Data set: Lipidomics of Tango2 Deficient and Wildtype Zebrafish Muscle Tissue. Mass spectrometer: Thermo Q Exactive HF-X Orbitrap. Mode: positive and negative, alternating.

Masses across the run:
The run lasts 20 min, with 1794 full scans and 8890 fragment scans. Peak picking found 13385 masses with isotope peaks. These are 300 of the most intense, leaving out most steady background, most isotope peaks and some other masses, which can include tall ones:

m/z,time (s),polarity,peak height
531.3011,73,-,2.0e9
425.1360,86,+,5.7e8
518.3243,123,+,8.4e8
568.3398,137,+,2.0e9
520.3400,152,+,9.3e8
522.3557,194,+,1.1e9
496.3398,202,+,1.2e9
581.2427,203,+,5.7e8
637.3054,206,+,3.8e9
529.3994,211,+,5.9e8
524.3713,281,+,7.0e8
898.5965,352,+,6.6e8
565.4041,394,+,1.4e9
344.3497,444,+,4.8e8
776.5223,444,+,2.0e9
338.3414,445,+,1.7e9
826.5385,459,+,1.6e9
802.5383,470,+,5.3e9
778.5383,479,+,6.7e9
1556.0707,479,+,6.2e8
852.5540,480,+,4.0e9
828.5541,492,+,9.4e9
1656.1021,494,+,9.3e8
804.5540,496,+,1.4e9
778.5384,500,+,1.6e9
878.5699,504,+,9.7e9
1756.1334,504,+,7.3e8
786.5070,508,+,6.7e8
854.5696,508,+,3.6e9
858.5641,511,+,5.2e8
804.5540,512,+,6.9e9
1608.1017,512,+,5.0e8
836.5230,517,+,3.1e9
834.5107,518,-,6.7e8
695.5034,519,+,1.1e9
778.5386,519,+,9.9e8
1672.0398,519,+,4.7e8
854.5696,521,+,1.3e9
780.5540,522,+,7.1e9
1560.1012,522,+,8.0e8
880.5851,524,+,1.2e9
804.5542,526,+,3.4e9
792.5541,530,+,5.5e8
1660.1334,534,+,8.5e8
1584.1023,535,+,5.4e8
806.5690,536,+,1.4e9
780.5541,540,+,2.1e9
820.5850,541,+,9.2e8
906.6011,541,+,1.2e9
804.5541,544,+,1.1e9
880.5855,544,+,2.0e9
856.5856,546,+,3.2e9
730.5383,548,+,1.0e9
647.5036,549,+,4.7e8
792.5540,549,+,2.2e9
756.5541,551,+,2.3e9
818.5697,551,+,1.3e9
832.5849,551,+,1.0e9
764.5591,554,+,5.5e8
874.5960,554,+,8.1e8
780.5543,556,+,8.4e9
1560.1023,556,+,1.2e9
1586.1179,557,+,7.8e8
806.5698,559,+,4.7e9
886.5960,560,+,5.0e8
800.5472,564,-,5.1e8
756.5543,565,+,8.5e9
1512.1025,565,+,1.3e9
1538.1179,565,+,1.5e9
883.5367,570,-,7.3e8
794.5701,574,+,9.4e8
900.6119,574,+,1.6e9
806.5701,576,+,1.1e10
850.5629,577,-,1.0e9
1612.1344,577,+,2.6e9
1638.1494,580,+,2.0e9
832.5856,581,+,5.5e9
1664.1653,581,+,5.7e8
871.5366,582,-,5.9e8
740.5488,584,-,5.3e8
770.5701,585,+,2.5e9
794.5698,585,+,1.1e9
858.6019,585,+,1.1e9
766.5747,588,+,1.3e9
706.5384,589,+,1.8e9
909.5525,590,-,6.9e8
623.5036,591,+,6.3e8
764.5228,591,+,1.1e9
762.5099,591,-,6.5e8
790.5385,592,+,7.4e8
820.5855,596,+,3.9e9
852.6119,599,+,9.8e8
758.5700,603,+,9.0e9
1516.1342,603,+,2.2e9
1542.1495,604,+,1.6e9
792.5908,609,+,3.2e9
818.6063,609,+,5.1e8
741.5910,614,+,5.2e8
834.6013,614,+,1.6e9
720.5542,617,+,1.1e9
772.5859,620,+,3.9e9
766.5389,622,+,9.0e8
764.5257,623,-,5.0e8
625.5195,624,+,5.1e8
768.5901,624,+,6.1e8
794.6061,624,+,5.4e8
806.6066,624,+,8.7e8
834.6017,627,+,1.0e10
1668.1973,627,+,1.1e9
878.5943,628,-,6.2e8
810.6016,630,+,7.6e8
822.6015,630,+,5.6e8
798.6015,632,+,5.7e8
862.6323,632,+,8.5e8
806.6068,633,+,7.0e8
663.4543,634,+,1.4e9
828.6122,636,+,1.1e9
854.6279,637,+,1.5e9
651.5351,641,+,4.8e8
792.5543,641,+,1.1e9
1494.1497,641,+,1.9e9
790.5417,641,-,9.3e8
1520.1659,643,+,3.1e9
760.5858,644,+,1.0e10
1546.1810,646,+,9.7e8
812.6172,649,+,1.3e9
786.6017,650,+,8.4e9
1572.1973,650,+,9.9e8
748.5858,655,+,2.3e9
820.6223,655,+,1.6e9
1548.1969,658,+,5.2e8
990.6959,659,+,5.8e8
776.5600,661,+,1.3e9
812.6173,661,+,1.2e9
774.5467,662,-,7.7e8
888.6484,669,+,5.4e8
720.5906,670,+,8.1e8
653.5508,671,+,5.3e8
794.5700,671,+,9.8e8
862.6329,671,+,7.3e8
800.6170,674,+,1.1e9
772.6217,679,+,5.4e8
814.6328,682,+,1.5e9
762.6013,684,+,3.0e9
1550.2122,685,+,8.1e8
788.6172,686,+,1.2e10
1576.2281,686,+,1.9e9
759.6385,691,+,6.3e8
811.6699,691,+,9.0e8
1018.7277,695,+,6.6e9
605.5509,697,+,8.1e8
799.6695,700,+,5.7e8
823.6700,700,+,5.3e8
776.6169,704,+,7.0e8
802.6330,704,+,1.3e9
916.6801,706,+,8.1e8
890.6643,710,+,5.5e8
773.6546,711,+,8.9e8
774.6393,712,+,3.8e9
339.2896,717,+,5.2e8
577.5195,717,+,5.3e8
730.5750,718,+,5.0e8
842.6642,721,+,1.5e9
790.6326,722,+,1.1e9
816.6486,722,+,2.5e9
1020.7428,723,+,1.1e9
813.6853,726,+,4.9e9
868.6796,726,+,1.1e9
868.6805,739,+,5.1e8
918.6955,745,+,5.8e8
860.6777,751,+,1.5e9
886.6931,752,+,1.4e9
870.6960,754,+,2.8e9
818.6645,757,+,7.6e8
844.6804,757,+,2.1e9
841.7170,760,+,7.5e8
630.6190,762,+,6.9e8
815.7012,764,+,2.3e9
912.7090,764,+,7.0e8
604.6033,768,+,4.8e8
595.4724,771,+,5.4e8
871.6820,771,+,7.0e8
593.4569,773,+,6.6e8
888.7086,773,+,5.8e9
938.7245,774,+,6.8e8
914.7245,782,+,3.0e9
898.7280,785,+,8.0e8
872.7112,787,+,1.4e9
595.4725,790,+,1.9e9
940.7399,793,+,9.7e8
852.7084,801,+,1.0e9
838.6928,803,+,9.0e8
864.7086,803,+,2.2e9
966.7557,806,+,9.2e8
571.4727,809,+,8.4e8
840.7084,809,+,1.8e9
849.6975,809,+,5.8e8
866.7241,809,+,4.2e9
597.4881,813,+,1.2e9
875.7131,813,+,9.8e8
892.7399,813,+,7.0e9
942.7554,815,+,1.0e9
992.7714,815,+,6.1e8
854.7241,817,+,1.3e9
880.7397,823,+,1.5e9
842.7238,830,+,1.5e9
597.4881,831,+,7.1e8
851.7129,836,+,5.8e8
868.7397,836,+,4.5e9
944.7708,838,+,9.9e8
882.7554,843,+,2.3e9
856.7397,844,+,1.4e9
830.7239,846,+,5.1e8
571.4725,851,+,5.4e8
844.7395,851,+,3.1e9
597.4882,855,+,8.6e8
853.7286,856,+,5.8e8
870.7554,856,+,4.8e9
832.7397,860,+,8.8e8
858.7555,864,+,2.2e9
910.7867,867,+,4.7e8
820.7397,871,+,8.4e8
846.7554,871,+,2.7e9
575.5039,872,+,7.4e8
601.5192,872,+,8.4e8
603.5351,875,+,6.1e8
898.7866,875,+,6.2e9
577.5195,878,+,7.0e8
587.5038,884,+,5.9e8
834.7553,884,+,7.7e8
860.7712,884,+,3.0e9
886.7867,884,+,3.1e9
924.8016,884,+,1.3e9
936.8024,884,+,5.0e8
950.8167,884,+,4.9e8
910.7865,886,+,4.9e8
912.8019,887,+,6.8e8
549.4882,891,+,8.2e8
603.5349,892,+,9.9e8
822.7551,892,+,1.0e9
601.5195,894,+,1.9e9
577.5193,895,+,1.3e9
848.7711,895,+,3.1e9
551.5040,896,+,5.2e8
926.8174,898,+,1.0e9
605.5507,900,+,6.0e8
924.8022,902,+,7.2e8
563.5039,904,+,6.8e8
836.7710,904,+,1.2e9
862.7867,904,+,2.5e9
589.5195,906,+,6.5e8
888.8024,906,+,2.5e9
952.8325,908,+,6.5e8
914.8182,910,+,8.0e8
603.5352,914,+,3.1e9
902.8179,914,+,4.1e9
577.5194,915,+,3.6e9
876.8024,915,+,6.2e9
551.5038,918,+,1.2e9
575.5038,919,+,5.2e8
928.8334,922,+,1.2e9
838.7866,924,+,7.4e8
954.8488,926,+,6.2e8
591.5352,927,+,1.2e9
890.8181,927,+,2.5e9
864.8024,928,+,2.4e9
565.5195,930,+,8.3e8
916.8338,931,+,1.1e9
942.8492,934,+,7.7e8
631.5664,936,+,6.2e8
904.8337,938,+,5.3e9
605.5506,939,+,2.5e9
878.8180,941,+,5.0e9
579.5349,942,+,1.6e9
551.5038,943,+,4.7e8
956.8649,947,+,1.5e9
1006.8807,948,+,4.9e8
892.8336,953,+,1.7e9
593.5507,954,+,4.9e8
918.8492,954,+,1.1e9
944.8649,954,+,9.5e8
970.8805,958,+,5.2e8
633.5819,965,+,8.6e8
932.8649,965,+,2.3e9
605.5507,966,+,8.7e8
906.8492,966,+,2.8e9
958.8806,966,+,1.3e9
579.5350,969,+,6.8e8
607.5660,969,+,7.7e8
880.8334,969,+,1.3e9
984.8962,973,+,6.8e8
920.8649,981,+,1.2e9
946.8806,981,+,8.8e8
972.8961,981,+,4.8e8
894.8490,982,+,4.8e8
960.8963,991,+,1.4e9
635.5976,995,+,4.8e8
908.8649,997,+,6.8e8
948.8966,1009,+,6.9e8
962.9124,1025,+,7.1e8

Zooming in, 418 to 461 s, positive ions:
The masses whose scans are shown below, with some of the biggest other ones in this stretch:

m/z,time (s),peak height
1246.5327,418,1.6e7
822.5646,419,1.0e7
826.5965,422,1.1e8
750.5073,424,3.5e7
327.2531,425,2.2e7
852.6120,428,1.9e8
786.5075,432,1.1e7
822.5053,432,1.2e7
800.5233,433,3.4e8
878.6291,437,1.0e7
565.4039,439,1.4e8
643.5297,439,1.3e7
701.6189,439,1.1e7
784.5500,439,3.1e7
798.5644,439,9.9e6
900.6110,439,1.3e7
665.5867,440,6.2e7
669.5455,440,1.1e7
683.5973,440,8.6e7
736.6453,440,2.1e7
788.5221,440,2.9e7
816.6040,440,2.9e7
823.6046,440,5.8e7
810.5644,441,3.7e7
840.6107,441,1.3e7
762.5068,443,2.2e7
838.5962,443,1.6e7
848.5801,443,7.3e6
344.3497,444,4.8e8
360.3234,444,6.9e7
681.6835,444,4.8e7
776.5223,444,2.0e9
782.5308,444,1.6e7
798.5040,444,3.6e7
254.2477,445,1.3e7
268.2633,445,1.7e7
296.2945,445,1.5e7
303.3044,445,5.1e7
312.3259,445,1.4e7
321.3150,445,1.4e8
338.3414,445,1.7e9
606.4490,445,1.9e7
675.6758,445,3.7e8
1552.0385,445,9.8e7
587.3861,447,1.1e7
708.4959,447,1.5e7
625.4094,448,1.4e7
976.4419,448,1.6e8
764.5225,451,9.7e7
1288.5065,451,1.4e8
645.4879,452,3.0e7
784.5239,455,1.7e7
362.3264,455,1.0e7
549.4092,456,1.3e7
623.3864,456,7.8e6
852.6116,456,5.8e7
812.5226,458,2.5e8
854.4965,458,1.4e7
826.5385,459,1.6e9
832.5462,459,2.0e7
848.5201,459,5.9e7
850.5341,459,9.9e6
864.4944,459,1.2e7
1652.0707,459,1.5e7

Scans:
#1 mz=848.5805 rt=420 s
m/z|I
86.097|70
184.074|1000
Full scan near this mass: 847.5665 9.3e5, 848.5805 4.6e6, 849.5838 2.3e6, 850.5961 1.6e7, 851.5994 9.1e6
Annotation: Ion C48H83NO9P+, likely [M+H]+ of C48H82NO9P; structure open. Estimated probability 0.94. Likely class: Glycerophospholipids.
Peak formulas, by exact mass: m/z 86.097 C5H12N+; m/z 184.074 C5H15NO4P+

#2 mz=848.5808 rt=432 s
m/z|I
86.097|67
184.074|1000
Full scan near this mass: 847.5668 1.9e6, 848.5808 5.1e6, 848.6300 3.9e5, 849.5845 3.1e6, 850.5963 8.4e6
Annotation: Ion C48H83NO9P+, likely [M+H]+ of C48H82NO9P; structure open. Estimated probability 0.93. Likely class: Glycerophospholipids.
Peak formulas, by exact mass: m/z 86.097 C5H12N+; m/z 184.074 C5H15NO4P+

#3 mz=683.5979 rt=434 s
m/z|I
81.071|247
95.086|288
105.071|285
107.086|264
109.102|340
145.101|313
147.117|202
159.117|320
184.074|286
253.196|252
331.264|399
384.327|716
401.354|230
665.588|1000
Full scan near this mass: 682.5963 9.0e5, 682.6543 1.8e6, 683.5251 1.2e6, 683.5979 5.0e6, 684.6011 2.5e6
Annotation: Formula C45H78O4 ([M+H]+), rings plus double bonds: 7. No structure assigned.
Peak formulas, by exact mass: m/z 81.071 C6H9+; m/z 95.086 C7H11+; m/z 105.071 C8H9+; m/z 107.086 C8H11+; m/z 109.102 C8H13+; m/z 145.101 C11H13+; m/z 147.117 C11H15+; m/z 159.117 C12H15+; m/z 253.196 C19H25+; m/z 331.264 C22H35O2+; m/z 665.588 C45H77O3+

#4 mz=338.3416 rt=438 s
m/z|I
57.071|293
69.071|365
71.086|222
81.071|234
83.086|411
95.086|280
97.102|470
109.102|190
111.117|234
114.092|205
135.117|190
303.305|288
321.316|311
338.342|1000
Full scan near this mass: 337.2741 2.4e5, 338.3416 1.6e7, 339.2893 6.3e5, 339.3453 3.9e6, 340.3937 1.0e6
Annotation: Lipid FA 22:1 amide (C22H43NO, [M+H]+), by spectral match. Compound class: fatty acid amide.
Peak formulas, by exact mass: m/z 57.071 C4H9+; m/z 69.071 C5H9+; m/z 71.086 C5H11+; m/z 81.071 C6H9+; m/z 83.086 C6H11+; m/z 95.086 C7H11+; m/z 97.102 C7H13+; m/z 109.102 C8H13+; m/z 111.117 C8H15+; m/z 114.092 C6H12NO+; m/z 135.117 C10H15+; m/z 303.305 C22H39+; m/z 321.316 C22H41O+; m/z 338.342 C22H44NO+ (precursor)

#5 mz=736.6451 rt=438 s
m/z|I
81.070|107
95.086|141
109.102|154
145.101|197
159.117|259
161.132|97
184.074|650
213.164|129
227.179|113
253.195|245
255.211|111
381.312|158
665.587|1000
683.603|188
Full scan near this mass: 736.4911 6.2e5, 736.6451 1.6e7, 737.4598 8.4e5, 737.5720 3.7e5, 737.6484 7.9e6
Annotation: Small ions: 159.117 C12H15+, 145.101 C11H13+, 109.102 C8H13+, 95.086 C7H11+, 81.070 C6H9+. No formula scored well. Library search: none.

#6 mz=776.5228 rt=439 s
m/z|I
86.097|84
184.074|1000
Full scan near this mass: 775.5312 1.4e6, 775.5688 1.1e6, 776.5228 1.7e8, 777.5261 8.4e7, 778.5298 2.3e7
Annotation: Ion C44H75NO8P+, likely [M+H]+ of C44H74NO8P; structure open. Estimated probability 0.98. Likely class: Glycerophospholipids.
Peak formulas, by exact mass: m/z 86.097 C5H12N+; m/z 184.074 C5H15NO4P+

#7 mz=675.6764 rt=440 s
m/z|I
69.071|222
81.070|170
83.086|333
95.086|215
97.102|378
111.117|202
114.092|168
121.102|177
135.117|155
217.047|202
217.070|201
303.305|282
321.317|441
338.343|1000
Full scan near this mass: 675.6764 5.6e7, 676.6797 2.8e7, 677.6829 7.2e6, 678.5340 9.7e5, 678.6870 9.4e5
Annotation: Elutes with scan 4, and the two masses fit one molecule, C22H43NO, as [M+H]+ there and [2M+H]+ here. So this ion is probably C44H87N2O2+.
Peak formulas, by exact mass: m/z 69.071 C5H9+; m/z 81.070 C6H9+; m/z 83.086 C6H11+; m/z 95.086 C7H11+; m/z 97.102 C7H13+; m/z 111.117 C8H15+; m/z 114.092 C6H12NO+; m/z 121.102 C9H13+; m/z 135.117 C10H15+; m/z 303.305 C22H39+; m/z 321.317 C22H41O+; m/z 338.343 C22H44NO+

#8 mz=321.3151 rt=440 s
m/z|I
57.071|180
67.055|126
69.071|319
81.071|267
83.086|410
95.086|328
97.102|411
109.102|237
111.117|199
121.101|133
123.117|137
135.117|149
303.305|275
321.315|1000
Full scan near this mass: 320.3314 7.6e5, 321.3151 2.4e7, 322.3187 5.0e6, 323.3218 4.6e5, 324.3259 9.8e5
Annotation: Elutes with scan 4, and together they fit one molecule, C22H43NO, as [M+H]+ there and [M+H-NH3]+ here. So this ion is probably C22H41O+.
Peak formulas, by exact mass: m/z 57.071 C4H9+; m/z 67.055 C5H7+; m/z 69.071 C5H9+; m/z 81.071 C6H9+; m/z 83.086 C6H11+; m/z 95.086 C7H11+; m/z 97.102 C7H13+; m/z 109.102 C8H13+; m/z 111.117 C8H15+; m/z 121.101 C9H13+; m/z 123.117 C9H15+; m/z 135.117 C10H15+; m/z 303.305 C22H39+; m/z 321.315 C22H41O+ (precursor)

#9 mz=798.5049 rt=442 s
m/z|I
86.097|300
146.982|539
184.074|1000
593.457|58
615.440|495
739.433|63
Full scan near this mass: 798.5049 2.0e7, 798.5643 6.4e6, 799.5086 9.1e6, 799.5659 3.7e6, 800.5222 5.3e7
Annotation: Comes out with scan 6, and together they fit one molecule, C44H74NO8P, as [M+H]+ there and [M+Na]+ here. That would make the ion C44H74NNaO8P+.
Peak formulas, by exact mass: m/z 86.097 C5H12N+; m/z 146.982 C2H5NaO4P+; m/z 739.433 C41H65NaO8P+

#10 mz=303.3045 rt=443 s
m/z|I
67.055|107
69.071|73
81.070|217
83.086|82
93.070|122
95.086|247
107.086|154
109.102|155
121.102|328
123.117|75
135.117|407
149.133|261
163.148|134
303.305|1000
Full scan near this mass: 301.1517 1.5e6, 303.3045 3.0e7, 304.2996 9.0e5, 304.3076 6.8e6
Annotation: Comes out with scan 4, which has this ion among its fragments, so it may be a piece broken off in the ion source. From this scan alone: Composition C22H39+; not identified further. Estimated probability 1.00.
Peak formulas, by exact mass: m/z 67.055 C5H7+; m/z 69.071 C5H9+; m/z 81.070 C6H9+; m/z 83.086 C6H11+; m/z 93.070 C7H9+; m/z 95.086 C7H11+; m/z 107.086 C8H11+; m/z 109.102 C8H13+; m/z 121.102 C9H13+; m/z 123.117 C9H15+; m/z 135.117 C10H15+; m/z 149.133 C11H17+; m/z 163.148 C12H19+; m/z 303.305 C22H39+ (precursor)

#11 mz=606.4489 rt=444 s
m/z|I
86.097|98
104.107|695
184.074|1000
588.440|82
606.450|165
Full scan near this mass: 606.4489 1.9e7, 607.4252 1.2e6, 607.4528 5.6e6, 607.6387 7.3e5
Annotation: lysophosphatidylcholine; LPC 24:1; C32H64NO7P; [M+H]+.
Peak formulas, by exact mass: m/z 86.097 C5H12N+; m/z 104.107 C5H14NO+; m/z 184.074 C5H15NO4P+; m/z 588.440 C32H63NO6P+; m/z 606.450 C32H65NO7P+ (precursor)

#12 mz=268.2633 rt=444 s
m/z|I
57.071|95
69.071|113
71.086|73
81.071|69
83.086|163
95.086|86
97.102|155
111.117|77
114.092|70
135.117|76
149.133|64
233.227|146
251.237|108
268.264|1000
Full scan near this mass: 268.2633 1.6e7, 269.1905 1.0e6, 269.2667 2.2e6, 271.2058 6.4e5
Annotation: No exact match. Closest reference: FA 18:1 amide ([M+H]+ 282.2791), shifted by -14.0157 (-CH2). (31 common, 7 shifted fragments) Ion C17H34NO+, neutral C17H33NO. Probably one CH2 fewer (demethylated form or lower homolog); the site is not known.
Peak formulas, by exact mass: m/z 57.071 C4H9+; m/z 69.071 C5H9+; m/z 71.086 C5H11+; m/z 81.071 C6H9+; m/z 83.086 C6H11+; m/z 95.086 C7H11+; m/z 97.102 C7H13+; m/z 111.117 C8H15+; m/z 114.092 C6H12NO+; m/z 135.117 C10H15+; m/z 233.227 C17H29+; m/z 251.237 C17H31O+; m/z 268.264 C17H34NO+ (precursor)

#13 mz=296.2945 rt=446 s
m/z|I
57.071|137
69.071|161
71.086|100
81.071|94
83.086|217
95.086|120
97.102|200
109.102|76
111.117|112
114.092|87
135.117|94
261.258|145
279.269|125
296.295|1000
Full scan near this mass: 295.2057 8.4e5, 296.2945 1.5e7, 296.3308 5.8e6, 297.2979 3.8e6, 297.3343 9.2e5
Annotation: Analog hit: FA 18:1 amide | [M+H]+ | delta +14.0157 | +CH2. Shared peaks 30, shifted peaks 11. Likely C19H37NO, observed as [M+H]+. Reads as one more CH2 (methylated form or homolog).
Peak formulas, by exact mass: m/z 57.071 C4H9+; m/z 69.071 C5H9+; m/z 71.086 C5H11+; m/z 81.071 C6H9+; m/z 83.086 C6H11+; m/z 95.086 C7H11+; m/z 97.102 C7H13+; m/z 109.102 C8H13+; m/z 111.117 C8H15+; m/z 114.092 C6H12NO+; m/z 135.117 C10H15+; m/z 261.258 C19H33+; m/z 279.269 C19H35O+; m/z 296.295 C19H38NO+ (precursor)

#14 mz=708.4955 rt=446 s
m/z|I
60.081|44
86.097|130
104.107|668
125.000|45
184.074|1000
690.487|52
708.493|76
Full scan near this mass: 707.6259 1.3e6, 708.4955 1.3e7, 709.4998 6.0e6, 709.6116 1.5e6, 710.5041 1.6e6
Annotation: ether phosphatidylcholine; PC O-32:6; C40H70NO7P; [M+H]+. Sum composition; the individual chains are not resolved.
Peak formulas, by exact mass: m/z 60.081 C3H10N+; m/z 86.097 C5H12N+; m/z 104.107 C5H14NO+; m/z 125.000 C2H6O4P+; m/z 184.074 C5H15NO4P+; m/z 690.487 C40H69NO6P+; m/z 708.493 C40H71NO7P+ (precursor)

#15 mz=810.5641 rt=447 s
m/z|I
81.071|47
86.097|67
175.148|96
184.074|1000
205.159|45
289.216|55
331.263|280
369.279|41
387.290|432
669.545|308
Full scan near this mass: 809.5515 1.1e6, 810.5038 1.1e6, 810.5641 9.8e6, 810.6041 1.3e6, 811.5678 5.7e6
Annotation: Best ion formula, uncertain: C45H81NO9P+. Estimated probability 0.74. Likely class: Glycerophospholipids.
Peak formulas, by exact mass: m/z 81.071 C6H9+; m/z 86.097 C5H12N+; m/z 175.148 C13H19+; m/z 184.074 C5H15NO4P+; m/z 205.159 C14H21O+; m/z 331.263 C22H35O2+; m/z 387.290 C25H39O3+

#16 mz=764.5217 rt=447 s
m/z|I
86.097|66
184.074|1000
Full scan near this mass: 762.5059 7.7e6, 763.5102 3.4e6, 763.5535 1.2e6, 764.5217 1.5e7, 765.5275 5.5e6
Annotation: Composition C43H75NO8P+; not identified further. Estimated probability 0.99. Likely class: Glycerophospholipids.
Peak formulas, by exact mass: m/z 86.097 C5H12N+; m/z 184.074 C5H15NO4P+

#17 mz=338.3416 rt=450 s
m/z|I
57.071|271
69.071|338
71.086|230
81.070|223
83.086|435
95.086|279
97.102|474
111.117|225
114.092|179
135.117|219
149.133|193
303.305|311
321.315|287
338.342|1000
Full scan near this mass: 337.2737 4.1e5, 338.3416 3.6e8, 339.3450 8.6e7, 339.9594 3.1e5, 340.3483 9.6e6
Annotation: FA 22:1 amide, C22H43NO, [M+H]+ (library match). Double-bond position and branching are not determined. (fatty acid amide).
Peak formulas, by exact mass: m/z 57.071 C4H9+; m/z 69.071 C5H9+; m/z 71.086 C5H11+; m/z 81.070 C6H9+; m/z 83.086 C6H11+; m/z 95.086 C7H11+; m/z 97.102 C7H13+; m/z 111.117 C8H15+; m/z 114.092 C6H12NO+; m/z 135.117 C10H15+; m/z 149.133 C11H17+; m/z 303.305 C22H39+; m/z 338.342 C22H44NO+ (precursor)

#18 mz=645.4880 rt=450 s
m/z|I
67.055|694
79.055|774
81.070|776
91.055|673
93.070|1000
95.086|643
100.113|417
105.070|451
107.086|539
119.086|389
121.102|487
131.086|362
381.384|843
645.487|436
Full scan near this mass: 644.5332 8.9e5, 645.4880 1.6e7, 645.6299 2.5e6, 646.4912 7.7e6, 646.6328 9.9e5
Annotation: Small ions: 131.086 C10H11+, 121.102 C9H13+, 119.086 C9H11+, 107.086 C8H11+, 105.070 C8H9+, 100.113 C6H14N+, 95.086 C7H11+, 93.070 C7H9+, 91.055 C7H7+, 81.070 C6H9+, 79.055 C6H7+, 67.055 C5H7+. Often a marker: 91.055 (benzyl or tropylium); isomers are possible. No formula scored well. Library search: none.

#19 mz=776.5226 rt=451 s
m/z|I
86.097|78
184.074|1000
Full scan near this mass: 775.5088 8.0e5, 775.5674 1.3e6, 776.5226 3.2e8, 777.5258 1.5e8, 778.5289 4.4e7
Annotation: Ion C44H75NO8P+, likely [M+H]+ of C44H74NO8P; structure open. Estimated probability 0.98. Likely class: Glycerophospholipids.
Peak formulas, by exact mass: m/z 86.097 C5H12N+; m/z 184.074 C5H15NO4P+

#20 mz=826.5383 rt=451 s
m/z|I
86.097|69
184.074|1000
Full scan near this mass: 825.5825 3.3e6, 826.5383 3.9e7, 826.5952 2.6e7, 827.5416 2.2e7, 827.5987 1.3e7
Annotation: Lipid PC 40:10 (C48H76NO8P, [M+H]+); chains and positions are not fixed. Estimated probability 0.99.
Peak formulas, by exact mass: m/z 86.097 C5H12N+; m/z 184.074 C5H15NO4P+

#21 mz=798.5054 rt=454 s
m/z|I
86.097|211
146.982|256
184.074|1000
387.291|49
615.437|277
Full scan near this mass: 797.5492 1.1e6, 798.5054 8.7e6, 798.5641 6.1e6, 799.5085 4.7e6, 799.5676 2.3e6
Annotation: This mass peaks at the same time as that of scan 6, and the two masses fit one molecule, C44H74NO8P, as [M+H]+ there and [M+Na]+ here. The ion is then C44H74NNaO8P+.
Peak formulas, by exact mass: m/z 86.097 C5H12N+; m/z 146.982 C2H5NaO4P+; m/z 387.291 C25H39O3+

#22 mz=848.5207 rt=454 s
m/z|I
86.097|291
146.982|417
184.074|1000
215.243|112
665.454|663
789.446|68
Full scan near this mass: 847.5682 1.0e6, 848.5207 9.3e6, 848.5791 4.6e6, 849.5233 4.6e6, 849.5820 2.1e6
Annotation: Appears at about the same time as scan 20, and together they fit one molecule, C48H76NO8P, as [M+H]+ there and [M+Na]+ here. That would make the ion C48H76NNaO8P+.
Peak formulas, by exact mass: m/z 86.097 C5H12N+; m/z 146.982 C2H5NaO4P+

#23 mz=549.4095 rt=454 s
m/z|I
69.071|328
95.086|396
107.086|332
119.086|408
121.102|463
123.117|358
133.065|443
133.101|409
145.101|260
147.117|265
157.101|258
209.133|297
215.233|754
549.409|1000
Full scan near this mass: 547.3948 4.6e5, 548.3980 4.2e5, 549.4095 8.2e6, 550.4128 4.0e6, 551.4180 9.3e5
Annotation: Best ion formula, uncertain: C40H53O+. Estimated probability 0.76. Likely class: Prenol lipids.
Peak formulas, by exact mass: m/z 69.071 C5H9+; m/z 95.086 C7H11+; m/z 107.086 C8H11+; m/z 119.086 C9H11+; m/z 121.102 C9H13+; m/z 123.117 C9H15+; m/z 133.065 C9H9O+; m/z 133.101 C10H13+; m/z 145.101 C11H13+; m/z 147.117 C11H15+; m/z 157.101 C12H13+; m/z 209.133 C16H17+; m/z 549.409 C40H53O+ (precursor)

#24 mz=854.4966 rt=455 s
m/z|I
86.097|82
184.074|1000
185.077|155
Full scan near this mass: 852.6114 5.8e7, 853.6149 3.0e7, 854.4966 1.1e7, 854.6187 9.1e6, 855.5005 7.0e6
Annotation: Probably PS 42:11, C48H72NO10P, as [M+H]+. A better scan would help confirm this. Estimated probability 0.74.
Peak formulas, by exact mass: m/z 86.097 C5H12N+; m/z 184.074 C5H15NO4P+

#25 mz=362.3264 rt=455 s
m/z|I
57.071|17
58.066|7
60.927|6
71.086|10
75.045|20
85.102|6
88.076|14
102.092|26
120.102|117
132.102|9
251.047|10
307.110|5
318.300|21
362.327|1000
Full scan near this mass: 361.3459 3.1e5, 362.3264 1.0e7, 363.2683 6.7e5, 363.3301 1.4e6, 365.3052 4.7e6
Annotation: Ion C20H44NO4+, likely [M]+ of C20H44NO4; structure open. Estimated probability 0.96. Likely class: Organonitrogen compounds.
Possible structures for C20H44NO4 [M]+ (probability): CCCCCCCCCCCCOCC(O)C[N+](C)(CCO)CCO: 0.30; none of these: 0.70
Peak formulas, by exact mass: m/z 57.071 C4H9+; m/z 58.066 C3H8N+; m/z 71.086 C5H11+; m/z 75.045 C3H7O2+; m/z 85.102 C6H13+; m/z 88.076 C4H10NO+; m/z 102.092 C5H12NO+; m/z 120.102 C5H14NO2+; m/z 132.102 C6H14NO2+; m/z 362.327 C20H44NO4+ (precursor)

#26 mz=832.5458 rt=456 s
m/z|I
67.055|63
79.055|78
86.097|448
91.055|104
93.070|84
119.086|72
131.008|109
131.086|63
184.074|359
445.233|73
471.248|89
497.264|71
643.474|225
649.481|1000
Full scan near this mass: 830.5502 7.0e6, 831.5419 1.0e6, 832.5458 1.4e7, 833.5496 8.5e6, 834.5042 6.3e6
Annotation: Small ions: 131.086 C10H11+, 119.086 C9H11+, 93.070 C7H9+, 91.055 C7H7+, 86.097 C5H12N+, 79.055 C6H7+, 67.055 C5H7+. No formula scored well. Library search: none.

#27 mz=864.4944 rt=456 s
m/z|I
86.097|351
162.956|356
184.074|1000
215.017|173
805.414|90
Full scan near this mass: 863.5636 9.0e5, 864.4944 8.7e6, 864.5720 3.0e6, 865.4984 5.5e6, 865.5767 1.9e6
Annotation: Comes out with scan 20, and the two masses fit one molecule, C48H76NO8P, as [M+H]+ there and [M+K]+ here. Probably PC 40:10, C48H76NO8P, as [M+K]+. Another ion of the same compound would help confirm this. Estimated probability 0.82.
Peak formulas, by exact mass: m/z 86.097 C5H12N+; m/z 162.956 C2H5KO4P+

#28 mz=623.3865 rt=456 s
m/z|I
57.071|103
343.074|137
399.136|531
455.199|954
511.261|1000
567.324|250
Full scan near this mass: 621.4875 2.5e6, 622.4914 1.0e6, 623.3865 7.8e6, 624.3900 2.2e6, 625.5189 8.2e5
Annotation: Formula C43H49F3 ([M+H]+), rings plus double bonds: 18. No structure assigned.
Peak formulas, by exact mass: m/z 57.071 C4H9+; m/z 343.074 C23H10F3+; m/z 399.136 C27H18F3+; m/z 455.199 C31H26F3+; m/z 511.261 C35H34F3+; m/z 567.324 C39H42F3+

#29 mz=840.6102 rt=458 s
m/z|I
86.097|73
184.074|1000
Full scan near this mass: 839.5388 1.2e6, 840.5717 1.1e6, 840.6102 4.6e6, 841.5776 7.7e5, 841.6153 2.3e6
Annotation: Best ion formula, uncertain: C47H87NO9P+. Estimated probability 0.50.
Peak formulas, by exact mass: m/z 86.097 C5H12N+; m/z 184.074 C5H15NO4P+

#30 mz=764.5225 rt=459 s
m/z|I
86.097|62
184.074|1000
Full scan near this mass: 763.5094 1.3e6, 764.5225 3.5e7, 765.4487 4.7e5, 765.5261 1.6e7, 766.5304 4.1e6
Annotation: Best ion formula, uncertain: C43H75NO8P+.
Peak formulas, by exact mass: m/z 86.097 C5H12N+; m/z 184.074 C5H15NO4P+

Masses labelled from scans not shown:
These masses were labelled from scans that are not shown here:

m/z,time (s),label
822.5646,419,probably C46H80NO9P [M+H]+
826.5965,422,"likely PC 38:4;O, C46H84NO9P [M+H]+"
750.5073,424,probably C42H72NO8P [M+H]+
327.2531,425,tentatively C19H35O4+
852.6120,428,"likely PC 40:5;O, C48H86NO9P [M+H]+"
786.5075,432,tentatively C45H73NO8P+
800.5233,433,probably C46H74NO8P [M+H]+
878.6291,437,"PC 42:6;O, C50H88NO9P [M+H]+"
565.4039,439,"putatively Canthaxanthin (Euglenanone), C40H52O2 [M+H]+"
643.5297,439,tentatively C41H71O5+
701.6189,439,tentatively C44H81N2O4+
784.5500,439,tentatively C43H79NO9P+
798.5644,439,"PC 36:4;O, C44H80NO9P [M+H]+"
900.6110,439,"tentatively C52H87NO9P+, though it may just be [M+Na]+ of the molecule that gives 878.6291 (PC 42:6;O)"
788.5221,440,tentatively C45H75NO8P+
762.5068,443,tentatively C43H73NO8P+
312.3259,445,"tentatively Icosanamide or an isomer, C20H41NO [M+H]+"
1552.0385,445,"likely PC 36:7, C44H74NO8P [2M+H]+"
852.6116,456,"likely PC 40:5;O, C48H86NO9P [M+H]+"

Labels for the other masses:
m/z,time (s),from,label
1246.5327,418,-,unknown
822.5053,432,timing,probably [M+Na]+ of the molecule that gives 800.5233 (C46H74NO8P)
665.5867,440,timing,probably [M+H-H2O]+ of the molecule that gives 683.5973 (C45H78O4)
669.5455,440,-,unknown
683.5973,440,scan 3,probably C45H78O4 [M+H]+
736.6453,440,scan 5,unknown
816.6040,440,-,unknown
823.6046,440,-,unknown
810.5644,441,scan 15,tentatively C45H81NO9P+
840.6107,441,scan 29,tentatively C47H87NO9P+
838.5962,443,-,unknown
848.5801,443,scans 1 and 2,probably C48H82NO9P [M+H]+
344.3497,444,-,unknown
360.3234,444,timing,"probably [M+Na]+ of the molecule that gives 338.3414 (putatively FA 22:1 amide), usually a lab contaminant"
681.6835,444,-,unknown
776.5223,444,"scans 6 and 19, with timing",probably [M+H]+ of the molecule that gives 1552.0385 (likely PC 36:7)
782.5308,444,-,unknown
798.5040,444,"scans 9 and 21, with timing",probably [M+Na]+ of the molecule that gives 1552.0385 (likely PC 36:7)
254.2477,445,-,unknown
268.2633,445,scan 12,probably C17H33NO [M+H]+
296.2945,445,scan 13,probably C19H37NO [M+H]+
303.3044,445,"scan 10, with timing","C22H39+, probably an in-source fragment of the molecule that gives 338.3414 (putatively FA 22:1 amide), usually a lab contaminant"
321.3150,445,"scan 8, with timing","probably [M+H-NH3]+ of the molecule that gives 338.3414 (putatively FA 22:1 amide), usually a lab contaminant"
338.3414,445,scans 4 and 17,"putatively FA 22:1 amide, C22H43NO [M+H]+, usually a lab contaminant"
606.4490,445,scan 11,"LPC 24:1, C32H64NO7P [M+H]+"
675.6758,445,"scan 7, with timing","probably [2M+H]+ of the molecule that gives 338.3414 (putatively FA 22:1 amide), usually a lab contaminant"
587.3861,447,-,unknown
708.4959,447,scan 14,"PC O-32:6, C40H70NO7P [M+H]+"
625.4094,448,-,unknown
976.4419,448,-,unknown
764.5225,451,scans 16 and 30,C43H75NO8P+
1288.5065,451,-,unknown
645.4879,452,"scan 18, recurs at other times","unknown (perhaps background, or a peak's tail)"
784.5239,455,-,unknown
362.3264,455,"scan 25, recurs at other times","probably C20H44NO4 [M]+ (perhaps background, or a peak's tail)"
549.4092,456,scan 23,tentatively C40H53O+
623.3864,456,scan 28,probably C43H49F3 [M+H]+
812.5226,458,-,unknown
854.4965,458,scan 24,"likely PS 42:11, C48H72NO10P [M+H]+"
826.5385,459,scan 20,"PC 40:10, C48H76NO8P [M+H]+"
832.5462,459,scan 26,unknown
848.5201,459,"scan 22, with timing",probably [M+Na]+ of the molecule that gives 826.5385 (PC 40:10)
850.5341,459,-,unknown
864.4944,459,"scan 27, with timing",probably [M+K]+ of the molecule that gives 826.5385 (PC 40:10)
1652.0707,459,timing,probably [2M+H]+ of the molecule that gives 826.5385 (PC 40:10)

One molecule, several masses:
- At 433 s, 2 masses probably come from one molecule, C46H74NO8P: 800.5233 [M+H]+ and 822.5053 [M+Na]+.
- At 440 s, 2 masses probably come from one molecule, C45H78O4: 683.5973 [M+H]+ and 665.5867 [M+H-H2O]+.
- At 445 s, 5 masses probably come from one molecule, putatively FA 22:1 amide (C22H43NO), usually a lab contaminant: 338.3414 [M+H]+, 360.3234 [M+Na]+, 675.6758 [2M+H]+, 321.3150 [M+H-NH3]+ and 303.3044 fragment.
- At 445 s, 3 masses probably come from one molecule, likely PC 36:7 (C44H74NO8P): 1552.0385 [2M+H]+, 776.5223 [M+H]+ and 798.5040 [M+Na]+.
- At 459 s, 4 masses probably come from one molecule, PC 40:10 (C48H76NO8P): 826.5385 [M+H]+, 848.5201 [M+Na]+, 864.4944 [M+K]+ and 1652.0707 [2M+H]+.